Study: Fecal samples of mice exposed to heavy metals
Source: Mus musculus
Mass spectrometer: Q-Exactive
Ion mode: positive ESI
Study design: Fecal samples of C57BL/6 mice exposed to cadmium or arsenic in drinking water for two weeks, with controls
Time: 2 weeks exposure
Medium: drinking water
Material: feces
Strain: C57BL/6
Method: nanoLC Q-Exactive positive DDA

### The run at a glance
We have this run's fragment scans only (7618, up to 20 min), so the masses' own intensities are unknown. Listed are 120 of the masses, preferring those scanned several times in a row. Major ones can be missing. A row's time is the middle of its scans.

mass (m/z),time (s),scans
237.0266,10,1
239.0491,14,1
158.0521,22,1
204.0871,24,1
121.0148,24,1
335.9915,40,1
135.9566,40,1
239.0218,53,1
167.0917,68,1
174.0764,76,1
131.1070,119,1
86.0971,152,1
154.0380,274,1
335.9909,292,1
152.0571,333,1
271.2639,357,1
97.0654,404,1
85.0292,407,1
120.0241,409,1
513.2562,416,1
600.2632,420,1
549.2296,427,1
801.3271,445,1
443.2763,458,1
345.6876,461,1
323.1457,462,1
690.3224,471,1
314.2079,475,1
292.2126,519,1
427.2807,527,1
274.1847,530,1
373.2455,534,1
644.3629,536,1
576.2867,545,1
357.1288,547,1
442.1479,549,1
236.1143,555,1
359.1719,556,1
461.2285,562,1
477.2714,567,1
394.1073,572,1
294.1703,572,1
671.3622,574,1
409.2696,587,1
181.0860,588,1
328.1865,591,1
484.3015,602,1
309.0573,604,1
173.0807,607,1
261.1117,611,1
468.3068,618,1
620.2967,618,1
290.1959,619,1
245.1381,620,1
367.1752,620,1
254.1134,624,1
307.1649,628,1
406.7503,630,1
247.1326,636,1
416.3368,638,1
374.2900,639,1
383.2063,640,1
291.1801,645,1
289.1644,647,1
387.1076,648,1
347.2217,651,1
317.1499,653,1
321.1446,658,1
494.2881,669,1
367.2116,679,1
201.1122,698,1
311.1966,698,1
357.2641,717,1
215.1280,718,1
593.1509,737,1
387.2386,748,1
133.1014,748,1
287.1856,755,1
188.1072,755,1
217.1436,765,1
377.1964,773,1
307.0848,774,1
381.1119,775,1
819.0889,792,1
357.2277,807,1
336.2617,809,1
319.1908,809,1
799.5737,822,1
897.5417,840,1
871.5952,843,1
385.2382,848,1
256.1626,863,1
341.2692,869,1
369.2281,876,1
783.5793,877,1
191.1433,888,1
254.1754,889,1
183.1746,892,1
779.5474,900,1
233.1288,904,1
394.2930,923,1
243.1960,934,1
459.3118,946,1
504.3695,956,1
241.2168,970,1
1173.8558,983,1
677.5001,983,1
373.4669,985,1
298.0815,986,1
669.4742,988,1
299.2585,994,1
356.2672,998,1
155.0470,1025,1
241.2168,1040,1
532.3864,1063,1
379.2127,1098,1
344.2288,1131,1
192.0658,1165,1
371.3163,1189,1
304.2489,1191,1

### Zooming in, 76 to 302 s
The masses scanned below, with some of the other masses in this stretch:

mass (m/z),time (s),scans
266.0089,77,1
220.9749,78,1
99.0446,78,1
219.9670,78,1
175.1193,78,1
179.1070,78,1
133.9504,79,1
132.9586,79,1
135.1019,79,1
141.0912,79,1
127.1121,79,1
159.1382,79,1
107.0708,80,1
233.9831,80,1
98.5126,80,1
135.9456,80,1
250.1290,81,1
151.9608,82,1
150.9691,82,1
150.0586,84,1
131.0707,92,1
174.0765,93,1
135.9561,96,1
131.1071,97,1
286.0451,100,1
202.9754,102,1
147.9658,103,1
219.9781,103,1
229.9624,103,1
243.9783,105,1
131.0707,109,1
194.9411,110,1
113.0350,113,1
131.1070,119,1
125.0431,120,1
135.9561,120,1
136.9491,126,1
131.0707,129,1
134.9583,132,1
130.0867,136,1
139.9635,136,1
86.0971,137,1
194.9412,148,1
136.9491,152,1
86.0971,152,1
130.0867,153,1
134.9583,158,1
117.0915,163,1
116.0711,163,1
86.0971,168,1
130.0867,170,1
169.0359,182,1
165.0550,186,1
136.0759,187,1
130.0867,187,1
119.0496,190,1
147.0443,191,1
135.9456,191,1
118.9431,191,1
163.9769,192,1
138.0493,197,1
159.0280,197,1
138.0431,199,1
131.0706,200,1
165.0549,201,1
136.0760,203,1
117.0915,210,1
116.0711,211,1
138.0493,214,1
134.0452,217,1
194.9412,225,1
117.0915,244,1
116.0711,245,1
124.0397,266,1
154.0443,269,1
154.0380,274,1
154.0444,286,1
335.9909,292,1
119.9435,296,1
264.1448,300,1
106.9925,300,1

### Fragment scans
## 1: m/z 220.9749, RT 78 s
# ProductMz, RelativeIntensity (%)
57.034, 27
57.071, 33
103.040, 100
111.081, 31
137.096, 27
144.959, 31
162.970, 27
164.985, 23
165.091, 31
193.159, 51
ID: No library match. No formula scored well.

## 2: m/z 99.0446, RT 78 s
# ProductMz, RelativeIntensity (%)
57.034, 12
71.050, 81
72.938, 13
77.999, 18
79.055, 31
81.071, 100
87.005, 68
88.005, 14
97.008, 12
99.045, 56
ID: Ion formula probably C5H7O2+. May be an in-source fragment.

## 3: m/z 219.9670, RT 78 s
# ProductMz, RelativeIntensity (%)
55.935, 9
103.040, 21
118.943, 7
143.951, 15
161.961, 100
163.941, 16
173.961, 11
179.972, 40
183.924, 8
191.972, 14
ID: Likely inorganic or metal-containing ion. Confidence 0.80.

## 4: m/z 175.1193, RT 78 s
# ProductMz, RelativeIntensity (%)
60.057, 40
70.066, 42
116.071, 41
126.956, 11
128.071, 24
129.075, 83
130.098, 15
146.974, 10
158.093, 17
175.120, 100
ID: Likely formula C6H14N4O2 ([M+H]+, ion C6H15N4O2+). Confidence 0.98.
Peak assignments:
  m/z 175.120 precursor
  m/z 158.093 C6H12N3O2+ (loss of NH3)
  m/z 130.098 C5H12N3O+ (loss of CH3NO)
  m/z 116.071 C5H10NO2+ (loss of CH5N3)
  m/z 70.066 C4H8N+
Candidates for C6H14N4O2 [M+H]+, with the chance of each:
  Arginine, NC(N)=NCCCC(N)C(=O)O 49%
  not listed 51%

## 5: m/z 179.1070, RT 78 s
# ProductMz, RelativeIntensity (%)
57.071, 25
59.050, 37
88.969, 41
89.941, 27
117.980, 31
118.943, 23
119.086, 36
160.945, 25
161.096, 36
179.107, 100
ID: Likely formula C11H14O2 ([M+H]+, ion C11H15O2+).

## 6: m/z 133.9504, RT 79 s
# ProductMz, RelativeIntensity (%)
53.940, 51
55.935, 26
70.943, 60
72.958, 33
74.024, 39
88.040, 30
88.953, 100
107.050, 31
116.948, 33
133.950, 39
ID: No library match. No formula scored well.

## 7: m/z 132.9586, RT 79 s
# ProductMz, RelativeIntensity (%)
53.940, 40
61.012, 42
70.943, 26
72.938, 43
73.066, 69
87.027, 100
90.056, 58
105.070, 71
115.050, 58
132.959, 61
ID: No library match. No formula scored well. Precursor loses C2H4O2 to 72.938.

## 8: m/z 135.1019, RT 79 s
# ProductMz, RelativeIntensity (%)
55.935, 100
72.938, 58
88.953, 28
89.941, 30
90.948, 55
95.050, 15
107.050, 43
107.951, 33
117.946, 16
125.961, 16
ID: Likely formula C6H14O3 ([M+H]+, ion C6H15O3+). Some main peaks are unassigned, so the spectrum may be mixed.

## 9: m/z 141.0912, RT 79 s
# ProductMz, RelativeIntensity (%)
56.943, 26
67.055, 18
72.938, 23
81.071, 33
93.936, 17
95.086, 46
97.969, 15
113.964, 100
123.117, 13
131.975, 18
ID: Likely formula C8H12O2 ([M+H]+, ion C8H13O2+). Some main peaks are unassigned, so the spectrum may be mixed.

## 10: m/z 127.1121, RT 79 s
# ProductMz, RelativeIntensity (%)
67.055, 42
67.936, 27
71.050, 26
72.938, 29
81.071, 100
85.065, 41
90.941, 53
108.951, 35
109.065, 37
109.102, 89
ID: Likely formula C8H14O ([M+H]+, ion C8H15O+). Confidence 0.88.
Peak assignments:
  m/z 109.102 C8H13+ (loss of H2O)
  m/z 85.065 C5H9O+ (loss of C3H6)
  m/z 81.071 C6H9+ (loss of C2H6O)
  m/z 71.050 C4H7O+ (loss of C4H8)
  m/z 67.055 C5H7+ (loss of C3H8O)

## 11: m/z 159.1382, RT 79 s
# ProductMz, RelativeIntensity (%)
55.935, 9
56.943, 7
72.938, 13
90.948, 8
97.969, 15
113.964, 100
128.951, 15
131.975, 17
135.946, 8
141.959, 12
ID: Likely formula C9H18O2 ([M+H]+, ion C9H19O2+). Some main peaks are unassigned, so the spectrum may be mixed.

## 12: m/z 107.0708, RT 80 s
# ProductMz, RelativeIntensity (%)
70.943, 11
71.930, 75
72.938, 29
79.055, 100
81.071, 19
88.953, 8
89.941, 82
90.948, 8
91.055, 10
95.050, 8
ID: Ion formula probably C4H11O3+. Another ion of the same compound would help confirm this. Some main peaks are unassigned, so the spectrum may be mixed.

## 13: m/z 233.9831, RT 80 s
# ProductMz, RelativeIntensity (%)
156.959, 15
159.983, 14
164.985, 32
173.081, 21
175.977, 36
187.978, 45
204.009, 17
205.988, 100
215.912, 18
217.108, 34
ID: Likely inorganic or metal-containing ion. Confidence 0.80.

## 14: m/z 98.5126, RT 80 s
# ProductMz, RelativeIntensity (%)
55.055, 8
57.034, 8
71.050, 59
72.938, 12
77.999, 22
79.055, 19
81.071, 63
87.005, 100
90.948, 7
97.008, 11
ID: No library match. No formula scored well.

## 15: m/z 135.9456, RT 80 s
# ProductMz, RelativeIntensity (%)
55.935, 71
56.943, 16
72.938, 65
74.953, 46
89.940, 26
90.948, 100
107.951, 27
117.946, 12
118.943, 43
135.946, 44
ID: Likely inorganic or metal-containing ion. Confidence 0.80.

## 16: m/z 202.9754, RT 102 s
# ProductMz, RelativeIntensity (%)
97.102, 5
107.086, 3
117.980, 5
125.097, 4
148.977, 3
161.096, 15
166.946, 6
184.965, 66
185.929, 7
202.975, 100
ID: Reads as iron adduct ion (FeC4H7N2O4+). Confidence 0.77.

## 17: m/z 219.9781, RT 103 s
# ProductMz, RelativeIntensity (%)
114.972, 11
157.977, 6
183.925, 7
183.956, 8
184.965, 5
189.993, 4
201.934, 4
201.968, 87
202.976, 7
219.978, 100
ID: Likely inorganic or metal-containing ion. Confidence 0.80.

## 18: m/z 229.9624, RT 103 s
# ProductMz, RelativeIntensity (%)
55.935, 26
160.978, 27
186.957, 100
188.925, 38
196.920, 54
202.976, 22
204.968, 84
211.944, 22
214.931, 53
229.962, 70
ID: Likely inorganic or metal-containing ion. Confidence 0.80.

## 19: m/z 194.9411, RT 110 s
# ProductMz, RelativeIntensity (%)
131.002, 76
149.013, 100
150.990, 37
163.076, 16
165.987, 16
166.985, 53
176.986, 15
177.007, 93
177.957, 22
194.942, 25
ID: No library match. No formula scored well.

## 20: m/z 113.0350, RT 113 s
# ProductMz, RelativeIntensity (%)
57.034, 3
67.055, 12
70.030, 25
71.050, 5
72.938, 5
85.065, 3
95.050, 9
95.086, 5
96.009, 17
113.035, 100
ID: Likely formula C4H4N2O2 ([M+H]+, ion C4H5N2O2+). Confidence 0.95.
Peak assignments:
  m/z 113.035 precursor
  m/z 96.009 C4H2NO2+ (loss of NH3)
  m/z 70.030 C3H4NO+ (loss of HNCO)
  m/z 57.034 C3H5O+ (loss of CN2O)
Candidates for C4H4N2O2 [M+H]+, with the chance of each:
  Uracil, O=c1cc[nH]c(=O)[nH]1 48%
  not listed 52%

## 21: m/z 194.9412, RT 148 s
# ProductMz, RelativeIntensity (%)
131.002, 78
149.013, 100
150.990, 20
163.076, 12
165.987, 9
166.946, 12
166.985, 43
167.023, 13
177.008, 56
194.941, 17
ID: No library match. No formula scored well. Precursor loses CO to 166.946.

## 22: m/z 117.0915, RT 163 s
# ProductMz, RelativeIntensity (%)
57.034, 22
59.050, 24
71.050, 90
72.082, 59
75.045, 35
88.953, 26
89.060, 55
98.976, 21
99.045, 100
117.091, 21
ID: Likely formula C6H12O2 ([M+H]+, ion C6H13O2+).

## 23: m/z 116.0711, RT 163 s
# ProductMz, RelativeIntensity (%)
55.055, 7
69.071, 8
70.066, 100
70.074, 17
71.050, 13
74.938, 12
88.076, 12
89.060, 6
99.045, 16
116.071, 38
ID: Likely formula C5H9NO2 ([M+H]+, ion C5H10NO2+). Confidence 0.83.
Peak assignments:
  m/z 116.071 precursor
  m/z 99.045 C5H7O2+ (loss of NH3)
  m/z 89.060 C4H9O2+ (loss of HCN)
  m/z 88.076 C4H10NO+ (loss of CO)
  m/z 71.050 C4H7O+ (loss of CH3NO)
  m/z 70.066 C4H8N+ (loss of CH2O2)
  m/z 55.055 C4H7+ (loss of CH3NO2)

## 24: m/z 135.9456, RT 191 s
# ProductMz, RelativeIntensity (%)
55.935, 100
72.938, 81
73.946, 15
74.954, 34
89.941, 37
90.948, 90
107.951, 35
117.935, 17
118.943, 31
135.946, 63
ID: Likely inorganic or metal-containing ion. Confidence 0.80.

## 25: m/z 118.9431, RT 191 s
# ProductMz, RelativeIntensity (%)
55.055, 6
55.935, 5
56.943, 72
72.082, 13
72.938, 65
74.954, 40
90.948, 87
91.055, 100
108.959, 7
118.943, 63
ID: Reads as iron adduct ion (FeCH3O3+). Confidence 0.97.

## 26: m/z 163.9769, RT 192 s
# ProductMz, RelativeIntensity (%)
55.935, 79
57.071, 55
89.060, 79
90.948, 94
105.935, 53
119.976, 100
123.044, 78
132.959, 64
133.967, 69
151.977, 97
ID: Likely inorganic or metal-containing ion. Confidence 0.80.

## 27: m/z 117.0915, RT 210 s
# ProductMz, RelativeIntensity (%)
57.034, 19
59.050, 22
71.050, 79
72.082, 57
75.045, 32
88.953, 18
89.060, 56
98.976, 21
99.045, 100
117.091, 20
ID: Likely formula C6H12O2 ([M+H]+, ion C6H13O2+). Confidence 0.81.
Peak assignments:
  m/z 117.091 precursor
  m/z 89.060 C4H9O2+ (loss of C2H4)
  m/z 75.045 C3H7O2+ (loss of C3H6)
  m/z 71.050 C4H7O+ (loss of C2H6O)
  m/z 59.050 C3H7O+ (loss of C3H6O)
  m/z 57.034 C3H5O+ (loss of C3H8O)

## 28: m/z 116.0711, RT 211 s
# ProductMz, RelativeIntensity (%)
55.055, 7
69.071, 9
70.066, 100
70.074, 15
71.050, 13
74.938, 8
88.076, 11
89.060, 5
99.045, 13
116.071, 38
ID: Likely formula C5H9NO2 ([M+H]+, ion C5H10NO2+). Confidence 0.83.
Peak assignments:
  m/z 116.071 precursor
  m/z 99.045 C5H7O2+ (loss of NH3)
  m/z 89.060 C4H9O2+ (loss of HCN)
  m/z 88.076 C4H10NO+ (loss of CO)
  m/z 71.050 C4H7O+ (loss of CH3NO)
  m/z 70.066 C4H8N+ (loss of CH2O2)
  m/z 55.055 C4H7+ (loss of CH3NO2)

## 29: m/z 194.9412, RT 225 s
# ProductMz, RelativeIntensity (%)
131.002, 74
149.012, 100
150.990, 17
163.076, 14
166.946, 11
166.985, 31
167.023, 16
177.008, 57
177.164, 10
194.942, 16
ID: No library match. No formula scored well. Precursor loses CO to 166.946.

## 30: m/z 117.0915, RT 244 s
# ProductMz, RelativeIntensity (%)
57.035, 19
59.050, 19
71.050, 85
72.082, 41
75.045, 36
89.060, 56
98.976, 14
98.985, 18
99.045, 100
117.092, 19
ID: Likely formula C6H12O2 ([M+H]+, ion C6H13O2+). Confidence 0.81.
Peak assignments:
  m/z 117.092 precursor
  m/z 89.060 C4H9O2+ (loss of C2H4)
  m/z 75.045 C3H7O2+ (loss of C3H6)
  m/z 71.050 C4H7O+ (loss of C2H6O)
  m/z 59.050 C3H7O+ (loss of C3H6O)
  m/z 57.035 C3H5O+ (loss of C3H8O)

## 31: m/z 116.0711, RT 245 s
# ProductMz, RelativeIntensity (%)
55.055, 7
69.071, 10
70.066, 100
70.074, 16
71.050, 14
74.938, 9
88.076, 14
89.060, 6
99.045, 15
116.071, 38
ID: Likely formula C5H9NO2 ([M+H]+, ion C5H10NO2+). Confidence 0.83.
Peak assignments:
  m/z 116.071 precursor
  m/z 99.045 C5H7O2+ (loss of NH3)
  m/z 89.060 C4H9O2+ (loss of HCN)
  m/z 88.076 C4H10NO+ (loss of CO)
  m/z 71.050 C4H7O+ (loss of CH3NO)
  m/z 70.066 C4H8N+ (loss of CH2O2)
  m/z 55.055 C4H7+ (loss of CH3NO2)

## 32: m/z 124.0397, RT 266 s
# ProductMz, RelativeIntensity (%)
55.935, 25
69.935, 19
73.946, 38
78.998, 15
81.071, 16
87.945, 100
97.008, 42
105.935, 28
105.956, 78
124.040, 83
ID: Ion formula probably C6H6NO2+. The call may need more than this one scan. Some main peaks are unassigned, so the spectrum may be mixed.

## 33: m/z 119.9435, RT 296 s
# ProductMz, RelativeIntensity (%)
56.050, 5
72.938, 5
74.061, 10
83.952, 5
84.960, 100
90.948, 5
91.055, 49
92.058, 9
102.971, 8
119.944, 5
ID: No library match. No formula scored well.

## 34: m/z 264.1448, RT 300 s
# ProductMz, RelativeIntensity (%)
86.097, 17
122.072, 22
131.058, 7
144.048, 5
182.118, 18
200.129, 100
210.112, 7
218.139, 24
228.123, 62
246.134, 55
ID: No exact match. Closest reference: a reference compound, CC(C)CC(NC(C=O)C(O)C(O)C(O)CO)C(=O)O ([M+H]+ 294.1547), shifted by -30.0106 (-CH2O). So [M+H]+ of C11H21NO6. The scaffold is a hypothesis.
Peak assignments:
  m/z 246.134 C11H20NO5+ (loss of H2O)
  m/z 228.123 C11H18NO4+ (loss of 2 H2O)
  m/z 218.139 C10H20NO4+ (loss of CH2O2)
  m/z 200.129 C10H18NO3+ (loss of CH2O2 + H2O)
  m/z 182.118 C10H16NO2+
  m/z 86.097 C5H12N+

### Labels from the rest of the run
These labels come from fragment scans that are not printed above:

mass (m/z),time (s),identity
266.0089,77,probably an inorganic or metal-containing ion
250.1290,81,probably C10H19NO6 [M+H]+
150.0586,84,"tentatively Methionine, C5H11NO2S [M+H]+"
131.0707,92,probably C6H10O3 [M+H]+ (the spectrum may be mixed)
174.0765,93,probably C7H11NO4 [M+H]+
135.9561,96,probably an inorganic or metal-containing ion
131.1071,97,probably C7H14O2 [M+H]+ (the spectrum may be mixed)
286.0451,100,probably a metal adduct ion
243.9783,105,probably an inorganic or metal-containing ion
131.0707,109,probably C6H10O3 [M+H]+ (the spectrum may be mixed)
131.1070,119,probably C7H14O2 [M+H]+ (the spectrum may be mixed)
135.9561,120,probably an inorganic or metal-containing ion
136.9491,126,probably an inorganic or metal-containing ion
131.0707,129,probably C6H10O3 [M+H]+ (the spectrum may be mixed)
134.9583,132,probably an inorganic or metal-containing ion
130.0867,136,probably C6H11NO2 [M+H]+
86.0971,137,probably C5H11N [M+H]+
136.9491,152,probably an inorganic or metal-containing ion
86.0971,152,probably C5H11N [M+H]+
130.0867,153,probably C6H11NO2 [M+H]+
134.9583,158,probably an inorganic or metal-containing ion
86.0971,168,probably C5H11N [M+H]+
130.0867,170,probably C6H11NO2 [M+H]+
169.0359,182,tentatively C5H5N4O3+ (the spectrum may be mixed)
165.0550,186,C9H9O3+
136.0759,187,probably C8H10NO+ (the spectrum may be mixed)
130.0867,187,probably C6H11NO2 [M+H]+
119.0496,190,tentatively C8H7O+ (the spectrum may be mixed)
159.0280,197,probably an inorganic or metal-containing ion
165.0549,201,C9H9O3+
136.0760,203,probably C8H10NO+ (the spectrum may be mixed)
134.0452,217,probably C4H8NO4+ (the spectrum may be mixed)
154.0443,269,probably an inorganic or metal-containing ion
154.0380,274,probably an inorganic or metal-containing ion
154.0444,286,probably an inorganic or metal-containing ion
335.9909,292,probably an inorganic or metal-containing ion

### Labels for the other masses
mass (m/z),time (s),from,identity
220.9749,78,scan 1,unknown
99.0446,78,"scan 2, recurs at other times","tentatively C5H7O2+ (perhaps background, or a peak's tail)"
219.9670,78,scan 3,probably an inorganic or metal-containing ion
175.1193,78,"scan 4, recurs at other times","probably C6H14N4O2 [M+H]+ (perhaps background, or a peak's tail)"
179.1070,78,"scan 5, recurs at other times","probably C11H14O2 [M+H]+ (perhaps background, or a peak's tail)"
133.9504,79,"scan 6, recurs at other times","unknown (perhaps background, or a peak's tail)"
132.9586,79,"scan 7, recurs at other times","unknown (perhaps background, or a peak's tail)"
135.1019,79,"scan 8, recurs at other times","probably C6H14O3 [M+H]+ (the spectrum may be mixed) (perhaps background, or a peak's tail)"
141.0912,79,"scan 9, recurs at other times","probably C8H12O2 [M+H]+ (the spectrum may be mixed) (perhaps background, or a peak's tail)"
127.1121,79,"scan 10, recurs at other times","probably C8H14O [M+H]+ (perhaps background, or a peak's tail)"
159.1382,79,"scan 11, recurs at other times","probably C9H18O2 [M+H]+ (the spectrum may be mixed) (perhaps background, or a peak's tail)"
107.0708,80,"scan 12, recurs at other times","tentatively C4H11O3+ (the spectrum may be mixed) (perhaps background, or a peak's tail)"
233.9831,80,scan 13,probably an inorganic or metal-containing ion
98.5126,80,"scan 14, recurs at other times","unknown (perhaps background, or a peak's tail)"
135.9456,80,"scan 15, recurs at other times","probably an inorganic or metal-containing ion (perhaps background, or a peak's tail)"
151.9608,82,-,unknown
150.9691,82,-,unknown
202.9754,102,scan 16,probably an iron adduct ion
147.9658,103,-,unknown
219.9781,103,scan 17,probably an inorganic or metal-containing ion
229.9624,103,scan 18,probably an inorganic or metal-containing ion
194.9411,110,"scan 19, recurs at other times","unknown (perhaps background, or a peak's tail)"
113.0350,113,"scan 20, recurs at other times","probably C4H4N2O2 [M+H]+ (perhaps background, or a peak's tail)"
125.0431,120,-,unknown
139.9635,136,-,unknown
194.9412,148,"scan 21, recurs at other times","unknown (perhaps background, or a peak's tail)"
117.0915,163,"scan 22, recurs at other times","probably C6H12O2 [M+H]+ (perhaps background, or a peak's tail)"
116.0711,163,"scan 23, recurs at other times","probably C5H9NO2 [M+H]+ (perhaps background, or a peak's tail)"
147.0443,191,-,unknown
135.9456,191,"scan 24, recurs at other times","probably an inorganic or metal-containing ion (perhaps background, or a peak's tail)"
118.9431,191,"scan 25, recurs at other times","probably an iron adduct ion (perhaps background, or a peak's tail)"
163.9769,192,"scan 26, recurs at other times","probably an inorganic or metal-containing ion (perhaps background, or a peak's tail)"
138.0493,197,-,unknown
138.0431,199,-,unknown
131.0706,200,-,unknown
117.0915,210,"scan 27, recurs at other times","probably C6H12O2 [M+H]+ (perhaps background, or a peak's tail)"
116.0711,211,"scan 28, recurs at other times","probably C5H9NO2 [M+H]+ (perhaps background, or a peak's tail)"
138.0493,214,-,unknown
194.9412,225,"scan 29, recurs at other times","unknown (perhaps background, or a peak's tail)"
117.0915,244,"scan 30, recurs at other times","probably C6H12O2 [M+H]+ (perhaps background, or a peak's tail)"
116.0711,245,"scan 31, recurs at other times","probably C5H9NO2 [M+H]+ (perhaps background, or a peak's tail)"
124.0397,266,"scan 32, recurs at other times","tentatively C6H6NO2+ (the spectrum may be mixed) (perhaps background, or a peak's tail)"
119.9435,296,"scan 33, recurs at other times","unknown (perhaps background, or a peak's tail)"
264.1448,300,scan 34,probably C11H21NO6 [M+H]+
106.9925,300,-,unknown